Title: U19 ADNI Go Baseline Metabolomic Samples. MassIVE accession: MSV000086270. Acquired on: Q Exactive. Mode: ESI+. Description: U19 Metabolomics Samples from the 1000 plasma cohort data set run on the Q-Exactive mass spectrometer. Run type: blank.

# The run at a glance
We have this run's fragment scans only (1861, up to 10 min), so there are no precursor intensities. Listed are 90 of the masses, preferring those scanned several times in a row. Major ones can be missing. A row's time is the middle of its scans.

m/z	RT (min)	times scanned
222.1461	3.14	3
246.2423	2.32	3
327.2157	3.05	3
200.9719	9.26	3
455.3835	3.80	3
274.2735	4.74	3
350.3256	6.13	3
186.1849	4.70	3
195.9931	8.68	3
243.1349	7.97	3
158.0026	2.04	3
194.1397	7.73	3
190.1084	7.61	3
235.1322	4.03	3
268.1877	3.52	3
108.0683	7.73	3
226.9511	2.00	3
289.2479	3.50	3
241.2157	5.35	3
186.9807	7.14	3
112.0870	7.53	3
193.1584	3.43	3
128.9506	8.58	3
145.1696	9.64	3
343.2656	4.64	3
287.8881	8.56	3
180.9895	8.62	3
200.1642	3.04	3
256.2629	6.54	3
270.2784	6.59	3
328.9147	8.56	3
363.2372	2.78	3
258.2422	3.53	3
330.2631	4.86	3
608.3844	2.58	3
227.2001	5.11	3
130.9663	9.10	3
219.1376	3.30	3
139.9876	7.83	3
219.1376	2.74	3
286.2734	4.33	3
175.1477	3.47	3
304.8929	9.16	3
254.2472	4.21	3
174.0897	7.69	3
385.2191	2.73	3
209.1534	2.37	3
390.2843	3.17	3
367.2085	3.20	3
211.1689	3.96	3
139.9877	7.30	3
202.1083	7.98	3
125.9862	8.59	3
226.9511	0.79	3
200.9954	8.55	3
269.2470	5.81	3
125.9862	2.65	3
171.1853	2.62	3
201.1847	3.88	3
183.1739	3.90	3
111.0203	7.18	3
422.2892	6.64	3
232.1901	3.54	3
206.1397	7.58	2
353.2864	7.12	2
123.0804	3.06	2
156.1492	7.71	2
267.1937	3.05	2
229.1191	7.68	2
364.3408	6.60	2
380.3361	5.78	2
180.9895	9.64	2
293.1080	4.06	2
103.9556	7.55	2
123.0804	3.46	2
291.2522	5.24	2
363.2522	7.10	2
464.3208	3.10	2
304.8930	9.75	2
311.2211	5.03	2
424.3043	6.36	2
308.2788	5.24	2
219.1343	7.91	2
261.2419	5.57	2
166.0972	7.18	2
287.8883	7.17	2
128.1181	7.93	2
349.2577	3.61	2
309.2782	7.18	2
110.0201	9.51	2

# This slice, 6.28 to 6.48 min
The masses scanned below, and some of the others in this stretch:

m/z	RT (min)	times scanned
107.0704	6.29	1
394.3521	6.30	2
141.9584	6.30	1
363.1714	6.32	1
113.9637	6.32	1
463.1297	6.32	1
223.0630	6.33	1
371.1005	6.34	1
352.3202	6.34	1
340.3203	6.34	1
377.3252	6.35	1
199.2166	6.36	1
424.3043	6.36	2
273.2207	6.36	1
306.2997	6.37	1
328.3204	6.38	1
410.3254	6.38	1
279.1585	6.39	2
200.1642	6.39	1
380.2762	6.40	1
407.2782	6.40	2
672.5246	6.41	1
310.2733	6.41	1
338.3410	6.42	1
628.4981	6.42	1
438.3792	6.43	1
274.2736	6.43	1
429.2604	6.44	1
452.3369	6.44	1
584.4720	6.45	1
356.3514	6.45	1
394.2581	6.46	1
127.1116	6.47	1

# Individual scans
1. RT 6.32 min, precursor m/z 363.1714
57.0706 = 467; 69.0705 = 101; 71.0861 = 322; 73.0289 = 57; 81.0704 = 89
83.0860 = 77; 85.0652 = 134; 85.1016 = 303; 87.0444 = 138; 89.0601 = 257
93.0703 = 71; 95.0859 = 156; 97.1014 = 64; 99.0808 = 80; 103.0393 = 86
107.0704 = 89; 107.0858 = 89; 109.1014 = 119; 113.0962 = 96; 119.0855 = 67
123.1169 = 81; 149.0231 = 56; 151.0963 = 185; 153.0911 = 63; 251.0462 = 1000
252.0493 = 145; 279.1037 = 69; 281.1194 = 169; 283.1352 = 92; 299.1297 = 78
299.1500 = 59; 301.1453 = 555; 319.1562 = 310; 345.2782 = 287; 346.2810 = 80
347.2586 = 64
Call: 2-Ethylhexyl diphenyl phosphate, CCCCC(CC)COP(=O)(Oc1ccccc1)Oc1ccccc1 or a close isomer (C20H27O4P, [M+H]+).
Assigned peaks:
  57.0706 = C4H9+
  69.0705 = C5H9+
  71.0861 = C5H11+
  81.0704 = C6H9+
  83.0860 = C6H11+
  85.0652 = C5H9O+
  85.1016 = C6H13+
  93.0703 = C7H9+
  95.0859 = C7H11+
  97.1014 = C7H13+
  99.0808 = C6H11O+
  107.0858 = C8H11+
  109.1014 = C8H13+
  113.0962 = C7H13O+
  119.0855 = C9H11+
  251.0462 = C12H12O4P+

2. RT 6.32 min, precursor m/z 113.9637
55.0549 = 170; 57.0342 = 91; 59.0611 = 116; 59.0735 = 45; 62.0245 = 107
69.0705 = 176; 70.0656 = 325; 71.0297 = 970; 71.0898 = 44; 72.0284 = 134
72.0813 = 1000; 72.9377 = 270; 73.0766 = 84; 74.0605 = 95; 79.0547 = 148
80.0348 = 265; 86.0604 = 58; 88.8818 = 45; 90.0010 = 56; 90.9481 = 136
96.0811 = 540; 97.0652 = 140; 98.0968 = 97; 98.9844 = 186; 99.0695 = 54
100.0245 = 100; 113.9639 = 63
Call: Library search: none. No formula scored well.

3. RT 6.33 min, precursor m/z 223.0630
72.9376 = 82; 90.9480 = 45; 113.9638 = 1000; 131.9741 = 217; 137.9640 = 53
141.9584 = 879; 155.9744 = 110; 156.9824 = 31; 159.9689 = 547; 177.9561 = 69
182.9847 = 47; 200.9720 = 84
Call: Likely inorganic or metal-containing ion.

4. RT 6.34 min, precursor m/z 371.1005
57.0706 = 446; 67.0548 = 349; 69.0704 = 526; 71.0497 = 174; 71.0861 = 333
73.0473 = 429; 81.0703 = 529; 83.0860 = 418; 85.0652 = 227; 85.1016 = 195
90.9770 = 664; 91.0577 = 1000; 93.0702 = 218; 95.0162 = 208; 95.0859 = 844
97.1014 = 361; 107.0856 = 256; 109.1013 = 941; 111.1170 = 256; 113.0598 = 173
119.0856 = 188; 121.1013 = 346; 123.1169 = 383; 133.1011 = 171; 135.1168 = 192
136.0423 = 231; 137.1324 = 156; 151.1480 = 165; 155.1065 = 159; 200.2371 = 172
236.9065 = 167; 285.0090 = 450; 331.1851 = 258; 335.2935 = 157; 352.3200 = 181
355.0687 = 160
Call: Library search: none. No formula scored well. Fragments with one fitting formula: 155.1065 C9H15O2+, 151.1480 C11H19+, 137.1324 C10H17+, 133.1011 C10H13+, 119.0856 C9H11+, 113.0598 C6H9O2+, 111.1170 C8H15+, 109.1013 C8H13+, 107.0856 C8H11+, 97.1014 C7H13+, 95.0859 C7H11+, 93.0702 C7H9+, 85.1016 C6H13+, 85.0652 C5H9O+, 83.0860 C6H11+, 81.0703 C6H9+, 71.0861 C5H11+.

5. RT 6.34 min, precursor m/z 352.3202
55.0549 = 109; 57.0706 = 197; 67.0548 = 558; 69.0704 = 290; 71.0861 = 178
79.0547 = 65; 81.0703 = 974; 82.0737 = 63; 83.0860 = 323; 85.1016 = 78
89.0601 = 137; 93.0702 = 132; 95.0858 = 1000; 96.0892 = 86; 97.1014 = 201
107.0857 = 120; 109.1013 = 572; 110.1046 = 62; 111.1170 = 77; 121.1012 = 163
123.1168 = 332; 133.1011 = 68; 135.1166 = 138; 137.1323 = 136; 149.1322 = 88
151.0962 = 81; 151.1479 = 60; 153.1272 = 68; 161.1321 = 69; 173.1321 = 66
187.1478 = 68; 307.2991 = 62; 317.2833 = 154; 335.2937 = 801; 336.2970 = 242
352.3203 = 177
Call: Composition C22H42NO2+; not identified further.
Assigned peaks:
  55.0549 = C4H7+
  57.0706 = C4H9+
  67.0548 = C5H7+
  69.0704 = C5H9+
  71.0861 = C5H11+
  79.0547 = C6H7+
  81.0703 = C6H9+
  83.0860 = C6H11+
  85.1016 = C6H13+
  93.0702 = C7H9+
  95.0858 = C7H11+
  97.1014 = C7H13+
  107.0857 = C8H11+
  109.1013 = C8H13+
  111.1170 = C8H15+
  133.1011 = C10H13+
  137.1323 = C10H17+
  149.1322 = C11H17+
  151.1479 = C11H19+
  153.1272 = C10H17O+
  161.1321 = C12H17+
  173.1321 = C13H17+
  187.1478 = C14H19+
  307.2991 = C21H39O+ (CH3NO lost)
  317.2833 = C22H37O+ (H2O + NH3 lost)
  352.3203 = C22H42NO2+ (precursor)

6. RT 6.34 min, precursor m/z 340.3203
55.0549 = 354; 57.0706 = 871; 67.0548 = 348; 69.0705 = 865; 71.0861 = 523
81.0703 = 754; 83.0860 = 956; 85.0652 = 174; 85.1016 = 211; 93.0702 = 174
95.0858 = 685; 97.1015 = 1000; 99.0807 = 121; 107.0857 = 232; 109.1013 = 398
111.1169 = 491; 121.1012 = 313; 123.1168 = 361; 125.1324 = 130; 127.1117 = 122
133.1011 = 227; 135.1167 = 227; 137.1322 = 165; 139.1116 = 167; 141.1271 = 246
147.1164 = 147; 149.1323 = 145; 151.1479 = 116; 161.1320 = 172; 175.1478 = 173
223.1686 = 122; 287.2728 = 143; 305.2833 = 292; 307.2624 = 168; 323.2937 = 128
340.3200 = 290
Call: Composition C21H42NO2+; not identified further.
Assigned peaks:
  55.0549 = C4H7+
  57.0706 = C4H9+
  67.0548 = C5H7+
  69.0705 = C5H9+
  71.0861 = C5H11+
  81.0703 = C6H9+
  83.0860 = C6H11+
  85.0652 = C5H9O+
  85.1016 = C6H13+
  93.0702 = C7H9+
  95.0858 = C7H11+
  97.1015 = C7H13+
  99.0807 = C6H11O+
  107.0857 = C8H11+
  109.1013 = C8H13+
  111.1169 = C8H15+
  125.1324 = C9H17+
  127.1117 = C8H15O+
  133.1011 = C10H13+
  137.1322 = C10H17+
  139.1116 = C9H15O+
  141.1271 = C9H17O+
  147.1164 = C11H15+
  149.1323 = C11H17+
  151.1479 = C11H19+
  161.1320 = C12H17+
  175.1478 = C13H19+
  287.2728 = C21H35+ (2 H2O + NH3 lost)
  305.2833 = C21H37O+ (H2O + NH3 lost)
  340.3200 = C21H42NO2+ (precursor)

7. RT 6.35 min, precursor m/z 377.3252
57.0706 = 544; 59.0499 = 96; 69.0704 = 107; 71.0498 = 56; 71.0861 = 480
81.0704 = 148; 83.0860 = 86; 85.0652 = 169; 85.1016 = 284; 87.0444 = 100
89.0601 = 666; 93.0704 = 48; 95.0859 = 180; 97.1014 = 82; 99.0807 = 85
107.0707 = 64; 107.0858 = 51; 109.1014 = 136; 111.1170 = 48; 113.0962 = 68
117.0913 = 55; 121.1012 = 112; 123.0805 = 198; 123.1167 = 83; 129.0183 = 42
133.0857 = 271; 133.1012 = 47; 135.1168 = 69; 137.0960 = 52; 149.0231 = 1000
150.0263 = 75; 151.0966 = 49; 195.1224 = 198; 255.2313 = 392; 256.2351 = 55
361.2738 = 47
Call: Likely formula C21H44O5 ([M+H]+, ion C21H45O5+).
Assigned peaks:
  57.0706 = C4H9+
  59.0499 = C3H7O+
  69.0704 = C5H9+
  71.0498 = C4H7O+
  71.0861 = C5H11+
  81.0704 = C6H9+
  83.0860 = C6H11+
  85.0652 = C5H9O+
  85.1016 = C6H13+
  87.0444 = C4H7O2+
  93.0704 = C7H9+
  95.0859 = C7H11+
  97.1014 = C7H13+
  99.0807 = C6H11O+
  107.0707 = C4H11O3+
  107.0858 = C8H11+
  109.1014 = C8H13+
  111.1170 = C8H15+
  113.0962 = C7H13O+
  117.0913 = C6H13O2+
  123.0805 = C8H11O+
  133.1012 = C10H13+
  137.0960 = C9H13O+
  151.0966 = C6H15O4+
  195.1224 = C8H19O5+
Chance of each structure for C21H44O5 [M+H]+:
  2-[2-[2-(2-tridecoxyethoxy)ethoxy]ethoxy]ethanol, CCCCCCCCCCCCCOCCOCCOCCOCCO 32%
  none of these 68%

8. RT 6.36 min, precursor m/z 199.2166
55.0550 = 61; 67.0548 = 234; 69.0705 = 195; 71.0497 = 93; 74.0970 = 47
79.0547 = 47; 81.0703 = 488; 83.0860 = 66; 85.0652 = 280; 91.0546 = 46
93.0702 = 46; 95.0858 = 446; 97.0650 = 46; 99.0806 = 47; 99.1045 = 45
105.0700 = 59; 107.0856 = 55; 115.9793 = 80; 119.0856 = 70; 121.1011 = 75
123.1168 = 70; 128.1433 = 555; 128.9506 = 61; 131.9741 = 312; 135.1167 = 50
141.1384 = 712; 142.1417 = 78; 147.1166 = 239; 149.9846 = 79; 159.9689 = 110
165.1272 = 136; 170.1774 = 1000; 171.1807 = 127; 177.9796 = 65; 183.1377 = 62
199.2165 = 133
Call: Tentative composition C12H27N2+. A better scan would help confirm this.
Assigned peaks:
  55.0550 = C4H7+
  67.0548 = C5H7+
  69.0705 = C5H9+
  74.0970 = C4H12N+
  79.0547 = C6H7+
  81.0703 = C6H9+
  83.0860 = C6H11+
  93.0702 = C7H9+
  95.0858 = C7H11+
  107.0856 = C8H11+
  128.1433 = C8H18N+ (C4H9N lost)
  141.1384 = C8H17N2+ (C4H10 lost)
  199.2165 = C12H27N2+ (precursor)

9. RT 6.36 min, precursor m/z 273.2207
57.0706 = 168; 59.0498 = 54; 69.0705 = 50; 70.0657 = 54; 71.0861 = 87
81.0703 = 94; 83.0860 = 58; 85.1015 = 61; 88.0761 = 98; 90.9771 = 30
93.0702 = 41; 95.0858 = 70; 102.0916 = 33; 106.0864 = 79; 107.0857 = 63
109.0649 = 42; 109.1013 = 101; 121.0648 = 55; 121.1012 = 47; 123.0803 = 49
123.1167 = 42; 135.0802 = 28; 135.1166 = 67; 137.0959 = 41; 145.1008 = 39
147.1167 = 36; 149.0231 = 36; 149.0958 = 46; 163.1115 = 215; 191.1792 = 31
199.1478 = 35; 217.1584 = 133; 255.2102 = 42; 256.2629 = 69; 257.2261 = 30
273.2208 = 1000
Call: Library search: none. No formula scored well. Precursor loses H2O to 255.2102, C4H8 to 217.1584. Fragments with one fitting formula: 163.1115 C11H15O+, 149.0958 C10H13O+, 147.1167 C11H15+, 137.0959 C9H13O+, 135.0802 C9H11O+, 123.0803 C8H11O+, 121.0648 C8H9O+, 109.1013 C8H13+, 109.0649 C7H9O+, 107.0857 C8H11+, 95.0858 C7H11+, 93.0702 C7H9+, 85.1015 C6H13+, 83.0860 C6H11+, 81.0703 C6H9+.

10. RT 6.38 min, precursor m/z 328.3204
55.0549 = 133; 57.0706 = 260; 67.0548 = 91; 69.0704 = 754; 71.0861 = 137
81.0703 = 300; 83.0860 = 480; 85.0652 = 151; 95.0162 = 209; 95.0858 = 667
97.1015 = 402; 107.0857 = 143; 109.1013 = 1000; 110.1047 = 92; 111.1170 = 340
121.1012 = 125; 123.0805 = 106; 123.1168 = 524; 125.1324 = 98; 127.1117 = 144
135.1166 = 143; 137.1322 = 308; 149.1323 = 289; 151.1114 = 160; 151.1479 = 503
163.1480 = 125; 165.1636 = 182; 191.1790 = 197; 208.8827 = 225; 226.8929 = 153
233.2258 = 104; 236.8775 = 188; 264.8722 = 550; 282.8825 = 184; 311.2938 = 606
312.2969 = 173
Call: Likely formula C20H38O2 ([M+NH4]+, ion C20H42NO2+).
Assigned peaks:
  55.0549 = C4H7+
  57.0706 = C4H9+
  67.0548 = C5H7+
  69.0704 = C5H9+
  71.0861 = C5H11+
  81.0703 = C6H9+
  83.0860 = C6H11+
  85.0652 = C5H9O+
  95.0858 = C7H11+
  97.1015 = C7H13+
  107.0857 = C8H11+
  109.1013 = C8H13+
  111.1170 = C8H15+
  123.0805 = C8H11O+
  125.1324 = C9H17+
  127.1117 = C8H15O+
  137.1322 = C10H17+
  149.1323 = C11H17+
  151.1114 = C10H15O+
  151.1479 = C11H19+
  163.1480 = C12H19+
  165.1636 = C12H21+
  233.2258 = C17H29+

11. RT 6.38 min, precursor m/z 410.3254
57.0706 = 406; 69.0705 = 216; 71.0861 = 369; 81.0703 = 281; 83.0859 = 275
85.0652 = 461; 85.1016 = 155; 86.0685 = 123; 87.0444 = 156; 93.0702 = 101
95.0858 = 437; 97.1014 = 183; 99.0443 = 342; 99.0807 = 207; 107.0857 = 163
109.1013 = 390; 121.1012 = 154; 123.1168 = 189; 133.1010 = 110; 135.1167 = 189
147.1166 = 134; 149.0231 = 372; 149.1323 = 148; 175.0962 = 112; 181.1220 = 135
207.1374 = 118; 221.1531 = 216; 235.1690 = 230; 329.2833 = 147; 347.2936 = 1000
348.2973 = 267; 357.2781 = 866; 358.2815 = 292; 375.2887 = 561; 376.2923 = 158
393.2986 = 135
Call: Likely formula C24H40O4 ([M+NH4]+, ion C24H44NO4+).
Assigned peaks:
  57.0706 = C4H9+
  69.0705 = C5H9+
  71.0861 = C5H11+
  81.0703 = C6H9+
  83.0859 = C6H11+
  85.0652 = C5H9O+
  85.1016 = C6H13+
  87.0444 = C4H7O2+
  93.0702 = C7H9+
  95.0858 = C7H11+
  97.1014 = C7H13+
  99.0443 = C5H7O2+
  99.0807 = C6H11O+
  107.0857 = C8H11+
  109.1013 = C8H13+
  133.1010 = C10H13+
  147.1166 = C11H15+
  149.0231 = C8H5O3+
  149.1323 = C11H17+
  175.0962 = C8H15O4+
  181.1220 = C11H17O2+
  207.1374 = C13H19O2+
  221.1531 = C14H21O2+
  235.1690 = C15H23O2+
  329.2833 = C23H37O+
  357.2781 = C24H37O2+ (2 H2O + NH3 lost)
  375.2887 = C24H39O3+ (H2O + NH3 lost)

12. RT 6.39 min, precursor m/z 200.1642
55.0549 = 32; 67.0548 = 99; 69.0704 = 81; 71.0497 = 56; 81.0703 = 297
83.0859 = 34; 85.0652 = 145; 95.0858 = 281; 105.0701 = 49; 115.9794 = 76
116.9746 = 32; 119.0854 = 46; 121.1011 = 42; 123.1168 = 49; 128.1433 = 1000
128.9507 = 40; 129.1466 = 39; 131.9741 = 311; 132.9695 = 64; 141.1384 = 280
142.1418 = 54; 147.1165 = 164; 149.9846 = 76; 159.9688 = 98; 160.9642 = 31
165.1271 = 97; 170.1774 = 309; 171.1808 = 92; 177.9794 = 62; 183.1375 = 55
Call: Tentative composition C11H22NO2+. The call may need more than this one scan.
Assigned peaks:
  67.0548 = C5H7+
  69.0704 = C5H9+
  71.0497 = C4H7O+
  81.0703 = C6H9+
  85.0652 = C5H9O+
  95.0858 = C7H11+
  105.0701 = C8H9+
  119.0854 = C9H11+
  147.1165 = C11H15+ (2 H2O + NH3 lost)
  165.1271 = C11H17O+ (H2O + NH3 lost)
  183.1375 = C11H19O2+ (NH3 lost)

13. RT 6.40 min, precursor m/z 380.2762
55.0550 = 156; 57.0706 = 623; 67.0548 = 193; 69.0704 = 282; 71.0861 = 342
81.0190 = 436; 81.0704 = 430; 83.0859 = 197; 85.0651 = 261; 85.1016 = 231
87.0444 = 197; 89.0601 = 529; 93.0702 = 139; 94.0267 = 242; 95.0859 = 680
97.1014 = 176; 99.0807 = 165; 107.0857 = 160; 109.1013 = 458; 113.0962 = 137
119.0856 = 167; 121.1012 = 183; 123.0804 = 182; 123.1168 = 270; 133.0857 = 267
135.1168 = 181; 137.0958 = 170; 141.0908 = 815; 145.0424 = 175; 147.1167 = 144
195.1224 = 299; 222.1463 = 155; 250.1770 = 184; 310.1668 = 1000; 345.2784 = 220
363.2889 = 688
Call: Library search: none. No formula scored well. Fragments with one fitting formula: 147.1167 C11H15+, 141.0908 C8H13O2+, 137.0958 C9H13O+, 133.0857 C6H13O3+, 123.0804 C8H11O+, 119.0856 C9H11+, 113.0962 C7H13O+, 109.1013 C8H13+, 107.0857 C8H11+, 99.0807 C6H11O+, 97.1014 C7H13+, 95.0859 C7H11+, 93.0702 C7H9+, 89.0601 C4H9O2+, 87.0444 C4H7O2+, 85.1016 C6H13+, 85.0651 C5H9O+, 83.0859 C6H11+, 81.0704 C6H9+, 69.0704 C5H9+.

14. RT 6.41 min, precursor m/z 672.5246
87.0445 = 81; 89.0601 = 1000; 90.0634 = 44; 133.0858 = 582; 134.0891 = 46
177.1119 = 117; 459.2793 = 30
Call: Likely formula C34H70O11 ([M+NH4]+, ion C34H74NO11+).
Assigned peaks:
  87.0445 = C4H7O2+
  89.0601 = C4H9O2+
  133.0858 = C6H13O3+
  177.1119 = C8H17O4+
Chance of each structure for C34H70O11 [M+NH4]+:
  CCCCCCCCCCCCCCOCCOCCOCCOCCOCCOCCOCCOCCOCCOCCO 28%
  CCCCCCCCCCCCC(C)OCCOCCOCCOCCOCCOCCOCCOCCOCCOCCO (in silico) 5%
  none of these 67%

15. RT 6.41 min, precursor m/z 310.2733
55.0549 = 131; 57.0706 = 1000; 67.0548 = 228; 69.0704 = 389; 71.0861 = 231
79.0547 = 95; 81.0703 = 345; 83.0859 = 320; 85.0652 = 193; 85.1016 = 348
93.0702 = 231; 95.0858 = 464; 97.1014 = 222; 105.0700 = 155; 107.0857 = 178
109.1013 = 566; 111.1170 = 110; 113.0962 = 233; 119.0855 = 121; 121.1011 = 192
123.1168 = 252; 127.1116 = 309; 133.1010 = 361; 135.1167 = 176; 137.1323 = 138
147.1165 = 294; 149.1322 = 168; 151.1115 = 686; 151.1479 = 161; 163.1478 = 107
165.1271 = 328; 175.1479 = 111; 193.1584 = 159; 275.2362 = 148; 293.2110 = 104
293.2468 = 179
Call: Composition C19H36NO2+; not identified further.
Assigned peaks:
  55.0549 = C4H7+
  57.0706 = C4H9+
  67.0548 = C5H7+
  69.0704 = C5H9+
  71.0861 = C5H11+
  79.0547 = C6H7+
  81.0703 = C6H9+
  83.0859 = C6H11+
  85.0652 = C5H9O+
  85.1016 = C6H13+
  93.0702 = C7H9+
  95.0858 = C7H11+
  97.1014 = C7H13+
  105.0700 = C8H9+
  107.0857 = C8H11+
  109.1013 = C8H13+
  111.1170 = C8H15+
  113.0962 = C7H13O+
  119.0855 = C9H11+
  127.1116 = C8H15O+
  133.1010 = C10H13+
  137.1323 = C10H17+
  147.1165 = C11H15+
  149.1322 = C11H17+
  151.1115 = C10H15O+
  151.1479 = C11H19+
  163.1478 = C12H19+
  165.1271 = C11H17O+
  193.1584 = C13H21O+
  293.2468 = C19H33O2+ (NH3 lost)

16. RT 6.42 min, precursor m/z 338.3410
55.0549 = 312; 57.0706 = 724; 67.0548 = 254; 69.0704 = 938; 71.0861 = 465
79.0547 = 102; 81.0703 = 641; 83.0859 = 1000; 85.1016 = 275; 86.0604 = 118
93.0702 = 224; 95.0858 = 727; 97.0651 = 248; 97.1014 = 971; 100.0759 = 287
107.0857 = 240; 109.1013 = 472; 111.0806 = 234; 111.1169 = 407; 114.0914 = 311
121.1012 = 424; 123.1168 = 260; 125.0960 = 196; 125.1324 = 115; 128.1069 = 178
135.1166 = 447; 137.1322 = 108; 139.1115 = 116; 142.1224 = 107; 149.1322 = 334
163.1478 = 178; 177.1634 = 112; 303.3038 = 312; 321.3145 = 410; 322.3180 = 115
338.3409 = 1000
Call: Composition C22H44NO+; not identified further. Likely class: Fatty Acyls.
Assigned peaks:
  55.0549 = C4H7+
  57.0706 = C4H9+
  67.0548 = C5H7+
  69.0704 = C5H9+
  71.0861 = C5H11+
  79.0547 = C6H7+
  81.0703 = C6H9+
  83.0859 = C6H11+
  85.1016 = C6H13+
  86.0604 = C4H8NO+
  93.0702 = C7H9+
  95.0858 = C7H11+
  97.0651 = C6H9O+
  97.1014 = C7H13+
  100.0759 = C5H10NO+
  107.0857 = C8H11+
  109.1013 = C8H13+
  111.0806 = C7H11O+
  111.1169 = C8H15+
  114.0914 = C6H12NO+
  125.0960 = C8H13O+
  125.1324 = C9H17+
  128.1069 = C7H14NO+
  137.1322 = C10H17+
  139.1115 = C9H15O+
  142.1224 = C8H16NO+
  149.1322 = C11H17+
  163.1478 = C12H19+
  177.1634 = C13H21+
  338.3409 = C22H44NO+ (precursor)

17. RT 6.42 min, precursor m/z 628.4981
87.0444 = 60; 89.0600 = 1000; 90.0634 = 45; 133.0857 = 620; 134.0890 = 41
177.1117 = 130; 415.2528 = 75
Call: [M+NH4]+ of C32H66O10; a weak lead is CCCCCCCCCCCCCCOCCOCCOCCOCCOCCOCCOCCOCCOCCO or something close to it.
Assigned peaks:
  87.0444 = C4H7O2+
  89.0600 = C4H9O2+
  133.0857 = C6H13O3+
  177.1117 = C8H17O4+

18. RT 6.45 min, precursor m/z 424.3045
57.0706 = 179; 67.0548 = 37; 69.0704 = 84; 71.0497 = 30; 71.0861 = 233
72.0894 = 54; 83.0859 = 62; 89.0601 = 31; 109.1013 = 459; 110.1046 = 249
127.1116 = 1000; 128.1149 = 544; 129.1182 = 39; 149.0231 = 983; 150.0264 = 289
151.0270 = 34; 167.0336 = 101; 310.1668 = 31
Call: Likely formula C24H38O5 ([M+NH4]+, ion C24H42NO5+).
Assigned peaks:
  57.0706 = C4H9+
  69.0704 = C5H9+
  71.0861 = C5H11+
  83.0859 = C6H11+
  109.1013 = C8H13+
  127.1116 = C8H15O+
  149.0231 = C8H5O3+
  167.0336 = C8H7O4+

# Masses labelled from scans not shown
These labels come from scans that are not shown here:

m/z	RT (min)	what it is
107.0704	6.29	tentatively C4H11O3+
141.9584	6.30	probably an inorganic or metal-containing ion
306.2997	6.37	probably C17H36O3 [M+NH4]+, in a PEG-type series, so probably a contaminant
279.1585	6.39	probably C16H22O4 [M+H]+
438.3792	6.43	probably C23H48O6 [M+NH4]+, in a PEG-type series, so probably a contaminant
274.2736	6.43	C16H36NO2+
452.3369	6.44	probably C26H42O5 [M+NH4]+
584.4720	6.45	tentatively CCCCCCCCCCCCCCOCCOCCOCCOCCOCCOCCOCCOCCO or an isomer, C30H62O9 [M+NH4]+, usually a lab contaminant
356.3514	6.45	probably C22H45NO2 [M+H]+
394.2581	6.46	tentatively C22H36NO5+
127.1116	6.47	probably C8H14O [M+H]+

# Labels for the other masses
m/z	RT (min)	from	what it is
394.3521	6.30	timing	probably [M+NH4]+ of the molecule that gives 377.3252 (C21H44O5)
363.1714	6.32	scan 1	2-Ethylhexyl diphenyl phosphate or an isomer, C20H27O4P [M+H]+, usually a lab contaminant
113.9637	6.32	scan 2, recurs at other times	unknown (perhaps background, or a peak's tail)
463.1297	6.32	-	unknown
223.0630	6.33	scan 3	probably an inorganic or metal-containing ion
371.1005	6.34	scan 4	unknown
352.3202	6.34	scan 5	C22H42NO2+
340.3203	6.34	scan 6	C21H42NO2+
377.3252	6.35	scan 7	probably C21H44O5 [M+H]+
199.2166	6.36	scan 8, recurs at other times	tentatively C12H27N2+ (perhaps background, or a peak's tail)
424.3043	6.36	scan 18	probably C24H38O5 [M+NH4]+
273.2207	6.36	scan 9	unknown
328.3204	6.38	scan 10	probably C20H38O2 [M+NH4]+
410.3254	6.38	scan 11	probably C24H40O4 [M+NH4]+
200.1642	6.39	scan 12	tentatively C11H22NO2+
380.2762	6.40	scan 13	unknown
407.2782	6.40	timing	probably [M+H]+ of the molecule that gives 424.3043 (C24H38O5)
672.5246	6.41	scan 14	probably C34H70O11 [M+NH4]+, in a PEG-type series, so probably a contaminant
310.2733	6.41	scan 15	C19H36NO2+
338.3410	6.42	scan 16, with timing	probably [M+H-H2O]+ of the molecule that gives 356.3514 (C22H45NO2)
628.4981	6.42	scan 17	tentatively CCCCCCCCCCCCCCOCCOCCOCCOCCOCCOCCOCCOCCOCCO or an isomer, C32H66O10 [M+NH4]+, usually a lab contaminant
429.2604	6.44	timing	probably [M+Na]+ of the molecule that gives 424.3043 (C24H38O5)

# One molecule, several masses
- At 6.35 min, 2 masses probably come from one molecule, C21H44O5: 377.3252 [M+H]+ and 394.3521 [M+NH4]+.
- At 6.36 min, 3 masses probably come from one molecule, C24H38O5: 424.3043 [M+NH4]+, 407.2782 [M+H]+ and 429.2604 [M+Na]+.
- At 6.45 min, 2 masses probably come from one molecule, C22H45NO2: 356.3514 [M+H]+ and 338.3410 [M+H-H2O]+.